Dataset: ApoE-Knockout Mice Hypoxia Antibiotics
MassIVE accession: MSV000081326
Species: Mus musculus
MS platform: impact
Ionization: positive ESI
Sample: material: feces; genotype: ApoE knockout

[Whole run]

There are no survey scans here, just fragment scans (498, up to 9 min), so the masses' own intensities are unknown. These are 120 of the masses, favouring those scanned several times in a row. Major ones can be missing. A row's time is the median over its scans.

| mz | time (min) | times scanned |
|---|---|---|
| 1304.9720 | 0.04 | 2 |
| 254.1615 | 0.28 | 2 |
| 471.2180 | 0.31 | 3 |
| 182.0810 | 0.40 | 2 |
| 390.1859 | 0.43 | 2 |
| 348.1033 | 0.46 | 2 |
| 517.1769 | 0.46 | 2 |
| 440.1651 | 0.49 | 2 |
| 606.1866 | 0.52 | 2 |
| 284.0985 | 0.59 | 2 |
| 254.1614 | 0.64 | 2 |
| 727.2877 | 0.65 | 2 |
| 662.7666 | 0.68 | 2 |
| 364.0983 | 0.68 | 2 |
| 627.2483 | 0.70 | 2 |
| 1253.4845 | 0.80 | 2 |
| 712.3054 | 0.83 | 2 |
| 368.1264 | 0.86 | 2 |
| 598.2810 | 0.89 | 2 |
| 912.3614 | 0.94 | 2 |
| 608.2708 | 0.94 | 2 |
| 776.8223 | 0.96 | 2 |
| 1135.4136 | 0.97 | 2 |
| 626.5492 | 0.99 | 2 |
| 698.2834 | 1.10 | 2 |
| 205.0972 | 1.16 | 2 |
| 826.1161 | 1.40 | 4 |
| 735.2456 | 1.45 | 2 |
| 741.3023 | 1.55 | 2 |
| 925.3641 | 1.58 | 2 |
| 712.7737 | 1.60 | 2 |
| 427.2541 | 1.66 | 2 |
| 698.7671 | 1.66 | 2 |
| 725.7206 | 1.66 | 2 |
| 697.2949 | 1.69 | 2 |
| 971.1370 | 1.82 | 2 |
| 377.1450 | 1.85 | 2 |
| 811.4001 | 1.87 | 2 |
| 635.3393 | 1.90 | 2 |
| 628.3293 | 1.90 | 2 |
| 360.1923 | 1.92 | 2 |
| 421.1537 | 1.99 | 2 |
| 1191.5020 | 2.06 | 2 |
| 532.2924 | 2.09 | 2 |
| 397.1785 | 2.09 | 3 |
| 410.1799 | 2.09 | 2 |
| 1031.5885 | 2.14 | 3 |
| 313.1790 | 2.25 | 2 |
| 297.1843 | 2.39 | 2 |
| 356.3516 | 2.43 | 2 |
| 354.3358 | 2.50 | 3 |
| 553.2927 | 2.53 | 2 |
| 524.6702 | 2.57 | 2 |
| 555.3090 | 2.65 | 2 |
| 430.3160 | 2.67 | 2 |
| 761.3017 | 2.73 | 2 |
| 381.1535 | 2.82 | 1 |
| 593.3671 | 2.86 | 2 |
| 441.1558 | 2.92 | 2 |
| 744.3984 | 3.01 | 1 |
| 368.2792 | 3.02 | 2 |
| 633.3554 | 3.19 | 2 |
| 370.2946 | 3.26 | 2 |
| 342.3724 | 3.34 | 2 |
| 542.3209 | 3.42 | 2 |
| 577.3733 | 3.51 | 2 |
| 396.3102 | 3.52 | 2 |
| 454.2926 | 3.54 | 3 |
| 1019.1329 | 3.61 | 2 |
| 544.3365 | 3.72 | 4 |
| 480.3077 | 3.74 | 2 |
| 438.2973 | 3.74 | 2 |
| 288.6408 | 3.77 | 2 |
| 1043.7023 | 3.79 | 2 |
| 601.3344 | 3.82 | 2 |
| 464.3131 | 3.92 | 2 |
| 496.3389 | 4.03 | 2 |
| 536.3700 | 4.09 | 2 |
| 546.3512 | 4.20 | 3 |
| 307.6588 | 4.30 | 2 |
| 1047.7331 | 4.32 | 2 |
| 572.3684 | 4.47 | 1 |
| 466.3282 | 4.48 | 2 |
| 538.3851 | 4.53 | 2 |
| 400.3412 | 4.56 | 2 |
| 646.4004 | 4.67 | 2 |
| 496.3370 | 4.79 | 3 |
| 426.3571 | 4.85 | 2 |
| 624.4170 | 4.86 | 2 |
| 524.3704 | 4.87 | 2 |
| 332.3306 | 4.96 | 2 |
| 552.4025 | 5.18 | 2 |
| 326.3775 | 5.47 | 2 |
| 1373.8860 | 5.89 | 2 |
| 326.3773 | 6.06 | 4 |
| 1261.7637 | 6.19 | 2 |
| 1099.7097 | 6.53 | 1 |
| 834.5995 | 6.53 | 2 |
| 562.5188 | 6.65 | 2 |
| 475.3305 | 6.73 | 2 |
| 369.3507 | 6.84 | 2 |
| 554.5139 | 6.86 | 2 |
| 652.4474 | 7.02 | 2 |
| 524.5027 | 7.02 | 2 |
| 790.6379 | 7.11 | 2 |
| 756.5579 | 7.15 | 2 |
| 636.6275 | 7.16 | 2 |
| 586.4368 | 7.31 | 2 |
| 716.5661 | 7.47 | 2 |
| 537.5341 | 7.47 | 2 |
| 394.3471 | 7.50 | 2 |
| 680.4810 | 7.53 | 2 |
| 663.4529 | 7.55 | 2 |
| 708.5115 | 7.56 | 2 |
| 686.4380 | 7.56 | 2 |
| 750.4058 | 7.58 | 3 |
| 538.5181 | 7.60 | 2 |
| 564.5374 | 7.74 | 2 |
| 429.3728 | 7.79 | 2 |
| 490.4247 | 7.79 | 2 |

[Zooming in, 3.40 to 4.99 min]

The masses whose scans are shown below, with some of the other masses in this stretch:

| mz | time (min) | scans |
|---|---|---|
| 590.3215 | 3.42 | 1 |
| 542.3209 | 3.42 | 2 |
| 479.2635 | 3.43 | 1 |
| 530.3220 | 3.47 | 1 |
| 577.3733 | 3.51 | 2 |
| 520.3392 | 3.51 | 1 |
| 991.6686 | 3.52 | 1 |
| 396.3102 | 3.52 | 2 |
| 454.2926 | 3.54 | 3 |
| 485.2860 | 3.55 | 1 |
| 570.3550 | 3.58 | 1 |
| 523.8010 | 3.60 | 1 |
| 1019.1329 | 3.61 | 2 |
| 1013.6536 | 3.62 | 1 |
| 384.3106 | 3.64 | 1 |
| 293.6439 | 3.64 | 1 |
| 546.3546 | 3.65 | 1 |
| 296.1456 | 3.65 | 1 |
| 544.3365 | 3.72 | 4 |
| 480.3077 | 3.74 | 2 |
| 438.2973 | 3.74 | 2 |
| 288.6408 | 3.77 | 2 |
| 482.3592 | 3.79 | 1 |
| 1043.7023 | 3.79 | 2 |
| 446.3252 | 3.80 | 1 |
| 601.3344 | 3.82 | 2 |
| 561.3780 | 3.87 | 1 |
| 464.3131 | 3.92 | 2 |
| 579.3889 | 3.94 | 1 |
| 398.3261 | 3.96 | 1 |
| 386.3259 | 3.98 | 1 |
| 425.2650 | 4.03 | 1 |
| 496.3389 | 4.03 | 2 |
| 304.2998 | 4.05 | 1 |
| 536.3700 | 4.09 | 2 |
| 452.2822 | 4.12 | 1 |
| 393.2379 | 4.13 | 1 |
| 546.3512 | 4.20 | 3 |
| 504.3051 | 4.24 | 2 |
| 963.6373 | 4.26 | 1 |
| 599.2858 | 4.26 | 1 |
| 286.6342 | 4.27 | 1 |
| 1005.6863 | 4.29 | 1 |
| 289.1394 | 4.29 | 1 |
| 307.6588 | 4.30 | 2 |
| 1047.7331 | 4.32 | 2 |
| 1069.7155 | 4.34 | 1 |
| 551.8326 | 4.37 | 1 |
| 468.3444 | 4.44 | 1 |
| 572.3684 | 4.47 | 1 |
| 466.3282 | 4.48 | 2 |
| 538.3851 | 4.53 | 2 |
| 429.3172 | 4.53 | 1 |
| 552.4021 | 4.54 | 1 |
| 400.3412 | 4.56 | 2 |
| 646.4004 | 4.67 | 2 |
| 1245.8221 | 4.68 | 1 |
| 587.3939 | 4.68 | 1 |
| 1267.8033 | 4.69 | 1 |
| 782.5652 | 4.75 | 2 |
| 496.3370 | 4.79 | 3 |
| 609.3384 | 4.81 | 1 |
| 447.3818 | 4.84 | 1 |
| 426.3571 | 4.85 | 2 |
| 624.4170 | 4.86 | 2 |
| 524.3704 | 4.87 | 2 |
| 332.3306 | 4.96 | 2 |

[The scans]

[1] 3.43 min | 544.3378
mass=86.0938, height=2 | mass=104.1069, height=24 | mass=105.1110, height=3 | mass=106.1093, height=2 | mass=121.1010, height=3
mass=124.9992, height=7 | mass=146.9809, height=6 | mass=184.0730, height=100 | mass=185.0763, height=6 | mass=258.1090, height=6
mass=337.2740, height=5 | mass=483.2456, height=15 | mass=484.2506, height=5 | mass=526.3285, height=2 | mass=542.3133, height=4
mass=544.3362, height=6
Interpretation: Likely the lipid LPC 20:4 (C28H50NO7P, [M+H]+).
Peak assignments:
- 544.3362: precursor
- 337.2740: C21H37O3+
- 258.1090: C8H21NO6P+
- 184.0730: C5H15NO4P+
- 124.9992: C2H6O4P+
- 104.1069: C5H14NO+

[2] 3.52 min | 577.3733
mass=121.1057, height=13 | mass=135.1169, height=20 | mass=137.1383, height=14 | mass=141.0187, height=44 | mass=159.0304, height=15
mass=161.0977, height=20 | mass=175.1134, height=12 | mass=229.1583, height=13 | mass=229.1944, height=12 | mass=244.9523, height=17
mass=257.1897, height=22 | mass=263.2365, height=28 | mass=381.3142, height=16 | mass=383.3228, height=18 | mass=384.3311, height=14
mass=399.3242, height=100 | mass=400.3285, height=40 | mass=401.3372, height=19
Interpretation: Ion formula probably C33H53O8+.

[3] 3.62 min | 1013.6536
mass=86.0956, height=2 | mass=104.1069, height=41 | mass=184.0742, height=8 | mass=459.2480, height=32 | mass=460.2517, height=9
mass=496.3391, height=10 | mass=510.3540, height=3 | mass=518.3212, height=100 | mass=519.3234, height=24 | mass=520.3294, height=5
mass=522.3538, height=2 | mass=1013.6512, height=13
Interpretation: The ion is C48H100N2NaO14P2+. Likely class: Glycerophospholipids.
Peak assignments:
- 1013.6512: precursor
- 104.1069: C5H14NO+

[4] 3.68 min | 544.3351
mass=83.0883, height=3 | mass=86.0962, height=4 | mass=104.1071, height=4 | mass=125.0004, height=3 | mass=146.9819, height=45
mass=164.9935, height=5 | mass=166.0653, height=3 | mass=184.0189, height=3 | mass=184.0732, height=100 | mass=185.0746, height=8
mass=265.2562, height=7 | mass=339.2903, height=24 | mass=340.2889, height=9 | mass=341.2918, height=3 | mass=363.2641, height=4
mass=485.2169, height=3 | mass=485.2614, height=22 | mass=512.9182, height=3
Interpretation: The ion is C26H52NNaO7P+. Likely class: Glycerophospholipids.
Peak assignments:
- 485.2614: C23H43NaO7P+ (C3H9N lost)
- 339.2903: C21H39O3+
- 146.9819: C2H5NaO4P+
- 104.1071: C5H14NO+
- 86.0962: C5H12N+

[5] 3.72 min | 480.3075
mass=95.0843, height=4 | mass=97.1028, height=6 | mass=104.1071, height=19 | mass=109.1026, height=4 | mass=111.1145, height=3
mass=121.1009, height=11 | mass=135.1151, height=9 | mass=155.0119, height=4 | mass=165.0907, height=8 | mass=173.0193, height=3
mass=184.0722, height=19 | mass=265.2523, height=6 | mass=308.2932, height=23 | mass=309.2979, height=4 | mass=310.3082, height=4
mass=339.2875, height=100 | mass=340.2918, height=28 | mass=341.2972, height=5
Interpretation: The ion is C23H47NO7P+. Likely class: Glycerophospholipids.
Peak assignments:
- 339.2875: C21H39O3+ (C2H8NO4P lost)
- 308.2932: C20H38NO+ (C3H9O6P lost)
- 265.2523: C18H33O+
- 184.0722: C5H15NO4P+
- 165.0907: C10H13O2+
- 121.1009: C9H13+
- 104.1071: C5H14NO+

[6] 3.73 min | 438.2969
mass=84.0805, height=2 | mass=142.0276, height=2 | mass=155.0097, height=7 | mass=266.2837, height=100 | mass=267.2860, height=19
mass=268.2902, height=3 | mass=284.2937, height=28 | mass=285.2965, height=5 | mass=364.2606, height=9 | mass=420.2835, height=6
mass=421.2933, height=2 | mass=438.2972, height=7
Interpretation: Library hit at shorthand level: LPE O-16:1 | C21H44NO6P | [M+H]+. The chain is known only by its carbons and double bonds.
Peak assignments:
- 438.2972: precursor
- 364.2606: C18H39NO4P+ (C3H6O2 lost)
- 284.2937: C18H38NO+ (C3H7O5P lost)
- 266.2837: C18H36N+ (C3H9O6P lost)
- 155.0097: C3H8O5P+
- 84.0805: C5H10N+

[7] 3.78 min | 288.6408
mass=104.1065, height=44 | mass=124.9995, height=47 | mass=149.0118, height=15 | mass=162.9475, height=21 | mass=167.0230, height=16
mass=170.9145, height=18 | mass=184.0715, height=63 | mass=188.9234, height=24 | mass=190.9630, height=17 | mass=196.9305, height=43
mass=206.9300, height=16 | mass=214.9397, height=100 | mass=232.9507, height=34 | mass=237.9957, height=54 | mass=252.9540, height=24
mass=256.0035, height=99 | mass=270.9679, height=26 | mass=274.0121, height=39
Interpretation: No confident match or formula.

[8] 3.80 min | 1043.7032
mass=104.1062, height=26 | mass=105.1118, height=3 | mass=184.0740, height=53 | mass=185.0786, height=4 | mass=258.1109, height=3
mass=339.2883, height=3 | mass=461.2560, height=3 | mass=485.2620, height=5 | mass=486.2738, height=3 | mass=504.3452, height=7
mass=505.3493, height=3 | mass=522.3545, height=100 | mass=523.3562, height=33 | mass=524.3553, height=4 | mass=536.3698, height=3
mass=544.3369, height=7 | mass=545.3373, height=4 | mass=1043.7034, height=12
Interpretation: The ion is C52H105N2O14P2+. Some main peaks are unassigned, so the spectrum may be mixed.

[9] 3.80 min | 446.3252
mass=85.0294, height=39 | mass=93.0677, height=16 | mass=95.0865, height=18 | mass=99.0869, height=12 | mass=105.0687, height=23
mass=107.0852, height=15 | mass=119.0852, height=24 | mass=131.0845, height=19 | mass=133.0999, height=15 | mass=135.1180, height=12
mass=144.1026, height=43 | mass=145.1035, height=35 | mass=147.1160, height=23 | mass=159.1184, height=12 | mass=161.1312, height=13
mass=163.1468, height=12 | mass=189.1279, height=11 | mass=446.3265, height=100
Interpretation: Ion formula probably C27H44NO4+.

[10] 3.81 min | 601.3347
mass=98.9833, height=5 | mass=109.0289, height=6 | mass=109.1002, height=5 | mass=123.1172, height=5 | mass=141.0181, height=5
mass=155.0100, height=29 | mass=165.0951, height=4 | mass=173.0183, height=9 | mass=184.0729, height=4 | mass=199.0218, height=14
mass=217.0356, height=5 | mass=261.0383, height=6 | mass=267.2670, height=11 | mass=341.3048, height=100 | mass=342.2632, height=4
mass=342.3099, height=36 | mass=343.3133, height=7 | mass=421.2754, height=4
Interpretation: Likely the lipid LPI 18:0 (C27H53O12P, [M+H]+).
Peak assignments:
- 341.3048: C21H41O3+
- 267.2670: C18H35O+
- 261.0383: C13H9O6+
- 155.0100: C3H8O5P+
- 141.0181: C6H5O4+
- 123.1172: C9H15+
- 109.1002: C8H13+
- 109.0289: C6H5O2+
- 98.9833: H4O4P+

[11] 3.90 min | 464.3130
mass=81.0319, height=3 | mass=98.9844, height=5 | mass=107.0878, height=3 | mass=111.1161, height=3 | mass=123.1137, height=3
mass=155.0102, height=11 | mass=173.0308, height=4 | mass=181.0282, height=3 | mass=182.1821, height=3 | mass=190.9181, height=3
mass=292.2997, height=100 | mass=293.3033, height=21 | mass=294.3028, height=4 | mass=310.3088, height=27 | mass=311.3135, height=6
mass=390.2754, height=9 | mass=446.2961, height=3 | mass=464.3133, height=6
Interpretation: Likely formula C23H46NO6P ([M+H]+, ion C23H47NO6P+). Likely class: Glycerophospholipids.
Candidates for C23H46NO6P [M+H]+, with the chance of each:
- 0.14 CCCCCC=CCC=CCCCCCCCCNCCOP(=O)(O)OCC(O)CO (in silico)
- 0.86 none of these
Peak assignments:
- 464.3133: precursor
- 390.2754: C20H41NO4P+ (C3H6O2 lost)
- 310.3088: C20H40NO+ (C3H7O5P lost)
- 292.2997: C20H38N+ (C3H9O6P lost)
- 155.0102: C3H8O5P+
- 98.9844: H4O4P+

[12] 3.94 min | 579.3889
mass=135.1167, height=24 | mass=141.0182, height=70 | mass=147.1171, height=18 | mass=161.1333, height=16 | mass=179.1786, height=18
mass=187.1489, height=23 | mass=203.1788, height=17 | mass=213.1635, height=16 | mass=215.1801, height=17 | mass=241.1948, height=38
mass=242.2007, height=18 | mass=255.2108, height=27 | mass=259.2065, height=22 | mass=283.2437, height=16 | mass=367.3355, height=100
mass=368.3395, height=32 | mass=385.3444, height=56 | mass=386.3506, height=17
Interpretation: The ion is C33H55O8+. Likely class: Steroids and steroid derivatives.
Peak assignments:
- 385.3444: C27H45O+ (C6H10O7 lost)
- 367.3355: C27H43+
- 255.2108: C19H27+
- 241.1948: C18H25+
- 215.1801: C16H23+
- 213.1635: C16H21+
- 203.1788: C15H23+
- 187.1489: C14H19+
- 179.1786: C13H23+
- 161.1333: C12H17+
- 147.1171: C11H15+
- 141.0182: C6H5O4+
- 135.1167: C10H15+

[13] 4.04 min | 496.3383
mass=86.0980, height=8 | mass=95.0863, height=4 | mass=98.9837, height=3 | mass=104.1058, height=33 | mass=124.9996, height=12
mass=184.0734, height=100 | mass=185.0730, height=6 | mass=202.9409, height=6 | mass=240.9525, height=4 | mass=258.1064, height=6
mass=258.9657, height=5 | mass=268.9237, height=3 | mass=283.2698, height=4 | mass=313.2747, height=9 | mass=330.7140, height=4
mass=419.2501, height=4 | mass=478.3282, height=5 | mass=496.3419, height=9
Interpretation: [M+H]+ of LPC 16:0, C24H50NO7P (rule-based lipid annotation).
Peak assignments:
- 496.3419: precursor
- 478.3282: C24H49NO6P+ (H2O lost)
- 313.2747: C19H37O3+ (C5H14NO4P lost)
- 184.0734: C5H15NO4P+
- 124.9996: C2H6O4P+

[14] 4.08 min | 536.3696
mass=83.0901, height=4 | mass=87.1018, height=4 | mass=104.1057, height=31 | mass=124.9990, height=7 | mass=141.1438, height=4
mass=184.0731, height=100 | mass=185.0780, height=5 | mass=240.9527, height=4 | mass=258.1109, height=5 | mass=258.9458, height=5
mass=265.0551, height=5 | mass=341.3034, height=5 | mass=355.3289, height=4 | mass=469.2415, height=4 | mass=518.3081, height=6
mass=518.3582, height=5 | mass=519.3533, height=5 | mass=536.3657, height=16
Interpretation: LPC 19:1, C27H54NO7P, [M+H]+; lysophosphatidylcholine by its class-specific fragments.
Peak assignments:
- 536.3657: precursor
- 518.3582: C27H53NO6P+ (H2O lost)
- 341.3034: C21H41O3+ (C6H14NO4P lost)
- 258.1109: C8H21NO6P+
- 184.0731: C5H15NO4P+
- 124.9990: C2H6O4P+

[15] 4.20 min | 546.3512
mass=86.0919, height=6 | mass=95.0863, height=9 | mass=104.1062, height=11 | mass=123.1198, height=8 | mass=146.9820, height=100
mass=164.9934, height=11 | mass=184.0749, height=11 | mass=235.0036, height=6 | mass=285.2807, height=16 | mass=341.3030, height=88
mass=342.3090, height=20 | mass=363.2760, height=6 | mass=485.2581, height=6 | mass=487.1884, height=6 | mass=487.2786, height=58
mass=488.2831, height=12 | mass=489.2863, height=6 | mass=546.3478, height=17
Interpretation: Likely formula C26H54NO7P ([M+Na]+, ion C26H54NNaO7P+). Likely class: Glycerophospholipids.
Peak assignments:
- 546.3478: precursor
- 487.2786: C23H45NaO7P+ (C3H9N lost)
- 184.0749: C12H10NO+
- 146.9820: C2H5NaO4P+
- 104.1062: C5H14NO+
- 95.0863: C7H11+

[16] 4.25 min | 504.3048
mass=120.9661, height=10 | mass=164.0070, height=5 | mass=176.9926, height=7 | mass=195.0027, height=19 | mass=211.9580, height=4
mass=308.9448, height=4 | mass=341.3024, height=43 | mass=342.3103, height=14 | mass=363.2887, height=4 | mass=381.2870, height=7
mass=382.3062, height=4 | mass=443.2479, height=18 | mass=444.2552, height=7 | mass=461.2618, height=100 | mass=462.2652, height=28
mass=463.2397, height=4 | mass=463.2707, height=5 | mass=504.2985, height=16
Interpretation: Likely the lipid LPE 18:0 (C23H48NO7P, [M+Na]+). This scan alone may not settle the call.
Peak assignments:
- 461.2618: C21H43NaO7P+ (C2H5N lost)
- 382.3062: C19H45NO4P+ (C4H3NaO3 lost)
- 195.0027: C3H9NaO6P+
- 176.9926: C3H7NaO5P+

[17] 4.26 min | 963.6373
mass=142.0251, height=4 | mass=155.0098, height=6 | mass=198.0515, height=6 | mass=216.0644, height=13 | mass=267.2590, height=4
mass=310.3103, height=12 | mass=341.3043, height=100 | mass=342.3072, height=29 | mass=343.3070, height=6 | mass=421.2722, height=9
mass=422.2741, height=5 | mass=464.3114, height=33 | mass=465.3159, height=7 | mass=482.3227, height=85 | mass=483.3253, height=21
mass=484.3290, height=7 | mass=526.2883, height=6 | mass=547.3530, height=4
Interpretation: Appears at about the same time as scan 16, and together they fit one molecule, C23H48NO7P, as [M+Na]+ there and [2M+H]+ here. So this ion is probably C46H97N2O14P2+.
Peak assignments:
- 547.3530: C25H57O8P2+
- 482.3227: C23H49NO7P+
- 464.3114: C23H47NO6P+
- 341.3043: C21H41O3+
- 310.3103: C20H40NO+
- 216.0644: C12H10NO3+
- 198.0515: C5H13NO5P+
- 155.0098: C3H8O5P+

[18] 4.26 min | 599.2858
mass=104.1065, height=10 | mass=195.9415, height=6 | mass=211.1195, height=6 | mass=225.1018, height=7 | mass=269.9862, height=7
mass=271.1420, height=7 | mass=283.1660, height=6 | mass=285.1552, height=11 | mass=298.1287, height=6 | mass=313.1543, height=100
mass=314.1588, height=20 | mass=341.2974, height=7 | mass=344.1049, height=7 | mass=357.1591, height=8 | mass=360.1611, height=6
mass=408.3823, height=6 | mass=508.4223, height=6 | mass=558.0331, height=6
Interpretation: The ion is C34H39N4O6+.
Peak assignments:
- 357.1591: C23H21N2O2+
- 313.1543: C18H21N2O3+
- 298.1287: C14H20NO6+
- 285.1552: C12H21N4O4+
- 283.1660: C14H23N2O4+
- 225.1018: C14H13N2O+
- 211.1195: C9H15N4O2+
- 104.1065: C5H14NO+

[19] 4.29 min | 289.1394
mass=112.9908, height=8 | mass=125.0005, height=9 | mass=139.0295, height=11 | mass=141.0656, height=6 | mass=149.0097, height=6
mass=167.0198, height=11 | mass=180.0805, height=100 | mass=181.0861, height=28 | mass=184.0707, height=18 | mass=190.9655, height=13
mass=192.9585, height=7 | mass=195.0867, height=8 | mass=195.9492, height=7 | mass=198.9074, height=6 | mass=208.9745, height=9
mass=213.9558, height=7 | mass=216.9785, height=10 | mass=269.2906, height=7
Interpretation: Small ions: 141.0656 C6H9N2O2+.

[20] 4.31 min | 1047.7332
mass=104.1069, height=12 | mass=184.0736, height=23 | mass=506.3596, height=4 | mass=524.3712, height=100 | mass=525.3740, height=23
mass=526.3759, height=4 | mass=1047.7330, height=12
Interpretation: The ion is C52H109N2O14P2+. Some main peaks are unassigned, so the spectrum may be mixed.

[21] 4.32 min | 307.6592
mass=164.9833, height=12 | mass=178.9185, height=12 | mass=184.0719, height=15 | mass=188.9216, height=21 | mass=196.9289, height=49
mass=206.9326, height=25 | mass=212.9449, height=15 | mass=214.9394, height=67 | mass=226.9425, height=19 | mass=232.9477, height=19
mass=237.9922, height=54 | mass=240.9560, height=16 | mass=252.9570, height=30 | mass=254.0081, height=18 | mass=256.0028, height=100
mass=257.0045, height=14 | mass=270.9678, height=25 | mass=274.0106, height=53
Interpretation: No annotation.

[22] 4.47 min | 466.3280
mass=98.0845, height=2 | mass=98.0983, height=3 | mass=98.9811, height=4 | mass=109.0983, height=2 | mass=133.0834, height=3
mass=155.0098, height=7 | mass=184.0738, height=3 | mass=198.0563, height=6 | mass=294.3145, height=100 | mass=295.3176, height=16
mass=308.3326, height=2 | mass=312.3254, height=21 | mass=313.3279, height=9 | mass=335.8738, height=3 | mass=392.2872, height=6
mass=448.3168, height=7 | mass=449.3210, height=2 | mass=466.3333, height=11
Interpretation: Tentatively the lipid LPE O-18:1 (C23H48NO6P, [M+H]+). This scan alone may not settle the call.
Peak assignments:
- 466.3333: precursor
- 448.3168: C23H47NO5P+ (H2O lost)
- 312.3254: C20H42NO+ (C3H7O5P lost)
- 294.3145: C20H40N+ (C3H9O6P lost)
- 155.0098: C3H8O5P+

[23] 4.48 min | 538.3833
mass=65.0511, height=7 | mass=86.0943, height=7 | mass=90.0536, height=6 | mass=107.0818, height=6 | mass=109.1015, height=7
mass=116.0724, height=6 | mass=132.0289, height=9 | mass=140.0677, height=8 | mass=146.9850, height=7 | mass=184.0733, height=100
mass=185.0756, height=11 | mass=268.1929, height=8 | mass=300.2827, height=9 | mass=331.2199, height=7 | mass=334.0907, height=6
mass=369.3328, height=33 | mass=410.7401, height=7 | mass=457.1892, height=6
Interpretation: Likely formula C27H56NO7P ([M+H]+, ion C27H57NO7P+). This scan alone may not settle the call.
Peak assignments:
- 184.0733: C5H15NO4P+
- 132.0289: C4H6NO4+
- 109.1015: C8H13+

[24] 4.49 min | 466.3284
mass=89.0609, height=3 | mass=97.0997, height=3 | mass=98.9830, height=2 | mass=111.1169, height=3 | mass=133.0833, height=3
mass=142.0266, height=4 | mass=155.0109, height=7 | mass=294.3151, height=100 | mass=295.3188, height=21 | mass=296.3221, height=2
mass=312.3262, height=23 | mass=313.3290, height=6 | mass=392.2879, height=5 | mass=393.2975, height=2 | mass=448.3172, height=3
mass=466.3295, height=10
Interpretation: Likely formula C23H48NO6P ([M+H]+, ion C23H49NO6P+). Likely class: Glycerophospholipids.
Candidates for C23H48NO6P [M+H]+, with the chance of each:
- 0.09 CCCCCCCCC=CCCCCCCCCNCCOP(=O)(O)OCC(O)CO (in silico)
- 0.91 none of these
Peak assignments:
- 466.3295: precursor
- 312.3262: C20H42NO+ (C3H7O5P lost)
- 294.3151: C20H40N+ (C3H9O6P lost)
- 155.0109: C3H8O5P+
- 142.0266: C2H9NO4P+

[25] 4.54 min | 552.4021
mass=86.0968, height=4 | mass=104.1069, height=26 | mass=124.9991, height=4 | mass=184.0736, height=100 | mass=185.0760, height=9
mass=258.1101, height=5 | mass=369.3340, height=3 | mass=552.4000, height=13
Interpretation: [M+H]+ of LPC 20:0, C28H58NO7P (rule-based lipid annotation).
Peak assignments:
- 552.4000: precursor
- 258.1101: C8H21NO6P+
- 184.0736: C5H15NO4P+
- 124.9991: C2H6O4P+
- 104.1069: C5H14NO+

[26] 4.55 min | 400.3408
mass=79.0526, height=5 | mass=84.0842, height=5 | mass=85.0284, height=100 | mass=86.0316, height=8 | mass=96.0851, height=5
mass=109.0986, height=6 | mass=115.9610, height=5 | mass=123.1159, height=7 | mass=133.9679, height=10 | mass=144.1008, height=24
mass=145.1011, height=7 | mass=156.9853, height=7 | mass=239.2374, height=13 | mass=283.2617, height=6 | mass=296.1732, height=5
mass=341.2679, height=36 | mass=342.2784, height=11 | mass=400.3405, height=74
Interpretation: Lipid: CAR 16:0 (C23H45NO4, [M+H]+). Branching and the place of the chain on the backbone are not determined.
Peak assignments:
- 400.3405: precursor
- 341.2679: C20H37O4+ (C3H9N lost)
- 283.2617: C18H35O2+ (C5H11NO2 lost)
- 239.2374: C16H31O+ (C7H15NO3 lost)
- 145.1011: C11H13+
- 144.1008: C7H14NO2+
- 123.1159: C9H15+
- 85.0284: C4H5O2+

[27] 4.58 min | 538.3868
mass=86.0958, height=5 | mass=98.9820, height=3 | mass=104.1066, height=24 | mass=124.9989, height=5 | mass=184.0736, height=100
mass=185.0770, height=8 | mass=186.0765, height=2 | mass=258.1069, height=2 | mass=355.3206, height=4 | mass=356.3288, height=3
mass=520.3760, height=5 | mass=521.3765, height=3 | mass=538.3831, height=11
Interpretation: LPC 19:0, C27H56NO7P, [M+H]+; lysophosphatidylcholine by its class-specific fragments.
Peak assignments:
- 538.3831: precursor
- 520.3760: C27H55NO6P+ (H2O lost)
- 184.0736: C5H15NO4P+
- 124.9989: C2H6O4P+
- 104.1066: C5H14NO+
- 86.0958: C5H12N+

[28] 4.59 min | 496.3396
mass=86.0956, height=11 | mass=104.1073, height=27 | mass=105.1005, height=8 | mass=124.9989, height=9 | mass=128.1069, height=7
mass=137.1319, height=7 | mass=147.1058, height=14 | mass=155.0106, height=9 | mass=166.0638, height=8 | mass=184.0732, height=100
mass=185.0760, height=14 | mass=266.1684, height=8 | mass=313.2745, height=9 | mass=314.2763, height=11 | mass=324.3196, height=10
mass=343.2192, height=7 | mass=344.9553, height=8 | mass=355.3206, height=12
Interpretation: The ion is C24H51NO7P+. Likely class: Glycerophospholipids.
Peak assignments:
- 355.3206: C22H43O3+ (C2H8NO4P lost)
- 313.2745: C19H37O3+ (C5H14NO4P lost)
- 184.0732: C5H15NO4P+
- 155.0106: C3H8O5P+
- 137.1319: C10H17+
- 128.1069: C7H14NO+
- 124.9989: C2H6O4P+
- 104.1073: C5H14NO+
- 86.0956: C5H12N+

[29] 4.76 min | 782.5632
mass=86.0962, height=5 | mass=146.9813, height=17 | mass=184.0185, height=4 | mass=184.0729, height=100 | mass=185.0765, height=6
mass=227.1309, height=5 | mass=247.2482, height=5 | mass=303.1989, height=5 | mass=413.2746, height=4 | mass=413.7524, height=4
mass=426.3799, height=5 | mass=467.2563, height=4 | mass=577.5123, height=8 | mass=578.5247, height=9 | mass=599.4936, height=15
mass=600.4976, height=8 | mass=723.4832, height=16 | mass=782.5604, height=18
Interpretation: The ion is C42H82NNaO8P+. Likely class: Glycerophospholipids.
Peak assignments:
- 782.5604: precursor
- 600.4976: C36H67NNaO4+ (C6H15O4P lost)
- 146.9813: C2H5NaO4P+
- 86.0962: C5H12N+

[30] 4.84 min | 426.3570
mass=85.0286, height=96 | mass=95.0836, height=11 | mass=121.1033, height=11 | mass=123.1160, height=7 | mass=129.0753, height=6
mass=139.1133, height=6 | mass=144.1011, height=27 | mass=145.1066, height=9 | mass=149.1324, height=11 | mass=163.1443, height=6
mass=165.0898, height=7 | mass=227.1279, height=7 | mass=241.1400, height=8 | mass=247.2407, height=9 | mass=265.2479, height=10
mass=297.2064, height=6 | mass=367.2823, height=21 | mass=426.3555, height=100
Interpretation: CAR 18:1, C25H47NO4, [M+H]+; acylcarnitine by its class-specific fragments.
Peak assignments:
- 426.3555: precursor
- 367.2823: C22H39O4+ (C3H9N lost)
- 297.2064: C17H29O4+ (C8H19N lost)
- 247.2407: C18H31+ (C7H17NO4 lost)
- 227.1279: C12H19O4+ (C13H29N lost)
- 165.0898: C10H13O2+
- 149.1324: C11H17+
- 144.1011: C7H14NO2+
- 123.1160: C9H15+
- 85.0286: C4H5O2+

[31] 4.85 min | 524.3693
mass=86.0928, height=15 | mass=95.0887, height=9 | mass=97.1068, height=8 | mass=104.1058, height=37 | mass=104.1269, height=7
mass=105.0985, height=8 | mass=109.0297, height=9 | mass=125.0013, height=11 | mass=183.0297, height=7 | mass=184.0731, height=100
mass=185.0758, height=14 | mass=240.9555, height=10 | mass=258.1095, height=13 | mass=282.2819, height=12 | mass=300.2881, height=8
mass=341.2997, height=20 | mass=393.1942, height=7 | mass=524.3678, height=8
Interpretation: lysophosphatidylcholine; LPC 18:0; C26H54NO7P; [M+H]+.
Peak assignments:
- 524.3678: precursor
- 300.2881: C18H38NO2+
- 258.1095: C8H21NO6P+
- 184.0731: C5H15NO4P+

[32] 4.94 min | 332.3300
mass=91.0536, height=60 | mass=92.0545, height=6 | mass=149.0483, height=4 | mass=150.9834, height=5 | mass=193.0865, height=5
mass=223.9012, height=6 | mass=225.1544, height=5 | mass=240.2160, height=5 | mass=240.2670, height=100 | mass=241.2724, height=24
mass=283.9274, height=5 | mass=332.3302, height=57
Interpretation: The ion is C23H42N+. This scan alone may not settle the call.

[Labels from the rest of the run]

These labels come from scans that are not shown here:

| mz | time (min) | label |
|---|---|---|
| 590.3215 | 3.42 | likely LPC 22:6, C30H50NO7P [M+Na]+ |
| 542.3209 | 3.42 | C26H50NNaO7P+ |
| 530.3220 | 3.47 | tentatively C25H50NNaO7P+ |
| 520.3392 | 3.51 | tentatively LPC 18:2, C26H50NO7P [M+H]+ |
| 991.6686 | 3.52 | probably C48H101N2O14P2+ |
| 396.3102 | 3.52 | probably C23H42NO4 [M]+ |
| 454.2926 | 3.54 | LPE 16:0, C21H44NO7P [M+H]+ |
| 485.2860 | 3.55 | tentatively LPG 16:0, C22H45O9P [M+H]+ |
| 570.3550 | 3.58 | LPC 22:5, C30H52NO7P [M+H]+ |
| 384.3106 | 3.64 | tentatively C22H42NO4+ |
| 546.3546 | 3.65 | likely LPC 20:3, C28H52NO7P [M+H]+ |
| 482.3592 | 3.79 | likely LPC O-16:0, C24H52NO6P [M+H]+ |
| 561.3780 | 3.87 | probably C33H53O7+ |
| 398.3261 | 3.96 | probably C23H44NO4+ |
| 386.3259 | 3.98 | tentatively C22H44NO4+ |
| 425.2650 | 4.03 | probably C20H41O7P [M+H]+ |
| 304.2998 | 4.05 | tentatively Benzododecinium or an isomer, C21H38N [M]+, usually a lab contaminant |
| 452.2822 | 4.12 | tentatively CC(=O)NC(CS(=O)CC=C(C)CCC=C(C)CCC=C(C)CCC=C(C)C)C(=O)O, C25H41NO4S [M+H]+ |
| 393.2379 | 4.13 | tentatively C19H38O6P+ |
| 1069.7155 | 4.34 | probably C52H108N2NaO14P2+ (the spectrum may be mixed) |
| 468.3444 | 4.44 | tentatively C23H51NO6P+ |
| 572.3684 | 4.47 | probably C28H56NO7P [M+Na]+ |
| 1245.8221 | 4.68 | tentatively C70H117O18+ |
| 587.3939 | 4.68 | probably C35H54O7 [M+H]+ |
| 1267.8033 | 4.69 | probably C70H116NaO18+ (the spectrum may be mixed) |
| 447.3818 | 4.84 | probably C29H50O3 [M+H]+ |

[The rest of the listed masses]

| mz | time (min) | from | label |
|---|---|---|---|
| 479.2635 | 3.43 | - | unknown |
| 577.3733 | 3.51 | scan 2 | tentatively C33H53O8+ |
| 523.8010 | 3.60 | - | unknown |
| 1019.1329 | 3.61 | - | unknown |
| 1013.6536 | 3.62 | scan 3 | C48H100N2NaO14P2+ |
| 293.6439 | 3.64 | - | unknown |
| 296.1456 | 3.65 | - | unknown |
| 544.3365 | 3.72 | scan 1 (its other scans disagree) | likely LPC 20:4, C28H50NO7P [M+H]+ |
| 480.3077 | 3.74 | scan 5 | C23H47NO7P+ |
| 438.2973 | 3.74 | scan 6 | putatively LPE O-16:1, C21H44NO6P [M+H]+ |
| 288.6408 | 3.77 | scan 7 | unknown |
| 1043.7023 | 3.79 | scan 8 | probably C52H105N2O14P2+ (the spectrum may be mixed) |
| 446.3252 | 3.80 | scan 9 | tentatively C27H44NO4+ |
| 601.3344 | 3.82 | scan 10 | likely LPI 18:0, C27H53O12P [M+H]+ |
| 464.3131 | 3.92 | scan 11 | probably C23H46NO6P [M+H]+ |
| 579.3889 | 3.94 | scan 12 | C33H55O8+ |
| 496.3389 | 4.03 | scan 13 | LPC 16:0, C24H50NO7P [M+H]+ |
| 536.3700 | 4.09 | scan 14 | LPC 19:1, C27H54NO7P [M+H]+ |
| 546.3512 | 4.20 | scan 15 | probably C26H54NO7P [M+Na]+ |
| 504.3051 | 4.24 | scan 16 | likely LPE 18:0, C23H48NO7P [M+Na]+ |
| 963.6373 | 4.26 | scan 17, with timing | probably [2M+H]+ of the molecule that gives 504.3051 (likely LPE 18:0) |
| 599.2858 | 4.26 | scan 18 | C34H39N4O6+ |
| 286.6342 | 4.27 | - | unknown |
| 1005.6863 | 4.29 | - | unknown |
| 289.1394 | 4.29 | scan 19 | unknown |
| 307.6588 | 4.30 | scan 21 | unknown |
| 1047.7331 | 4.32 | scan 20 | probably C52H109N2O14P2+ (the spectrum may be mixed) |
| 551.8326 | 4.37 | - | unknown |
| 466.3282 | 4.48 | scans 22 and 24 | tentatively LPE O-18:1, C23H48NO6P [M+H]+ |
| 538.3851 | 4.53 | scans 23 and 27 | LPC 19:0, C27H56NO7P [M+H]+ |
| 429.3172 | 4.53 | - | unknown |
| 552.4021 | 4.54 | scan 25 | LPC 20:0, C28H58NO7P [M+H]+ |
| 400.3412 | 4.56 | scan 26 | CAR 16:0, C23H45NO4 [M+H]+ |
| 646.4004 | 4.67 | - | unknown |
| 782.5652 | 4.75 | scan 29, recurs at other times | C42H82NNaO8P+ (perhaps background, or a peak's tail) |
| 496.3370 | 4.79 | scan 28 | C24H51NO7P+ |
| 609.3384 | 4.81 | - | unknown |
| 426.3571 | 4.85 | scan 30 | CAR 18:1, C25H47NO4 [M+H]+ |
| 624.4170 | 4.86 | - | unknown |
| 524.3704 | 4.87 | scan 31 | LPC 18:0, C26H54NO7P [M+H]+ |
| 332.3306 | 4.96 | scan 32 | probably C23H42N+ |

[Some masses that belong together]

- At 4.24 min, 2 masses probably come from one molecule, likely LPE 18:0 (C23H48NO7P): 504.3051 [M+Na]+ and 963.6373 [2M+H]+.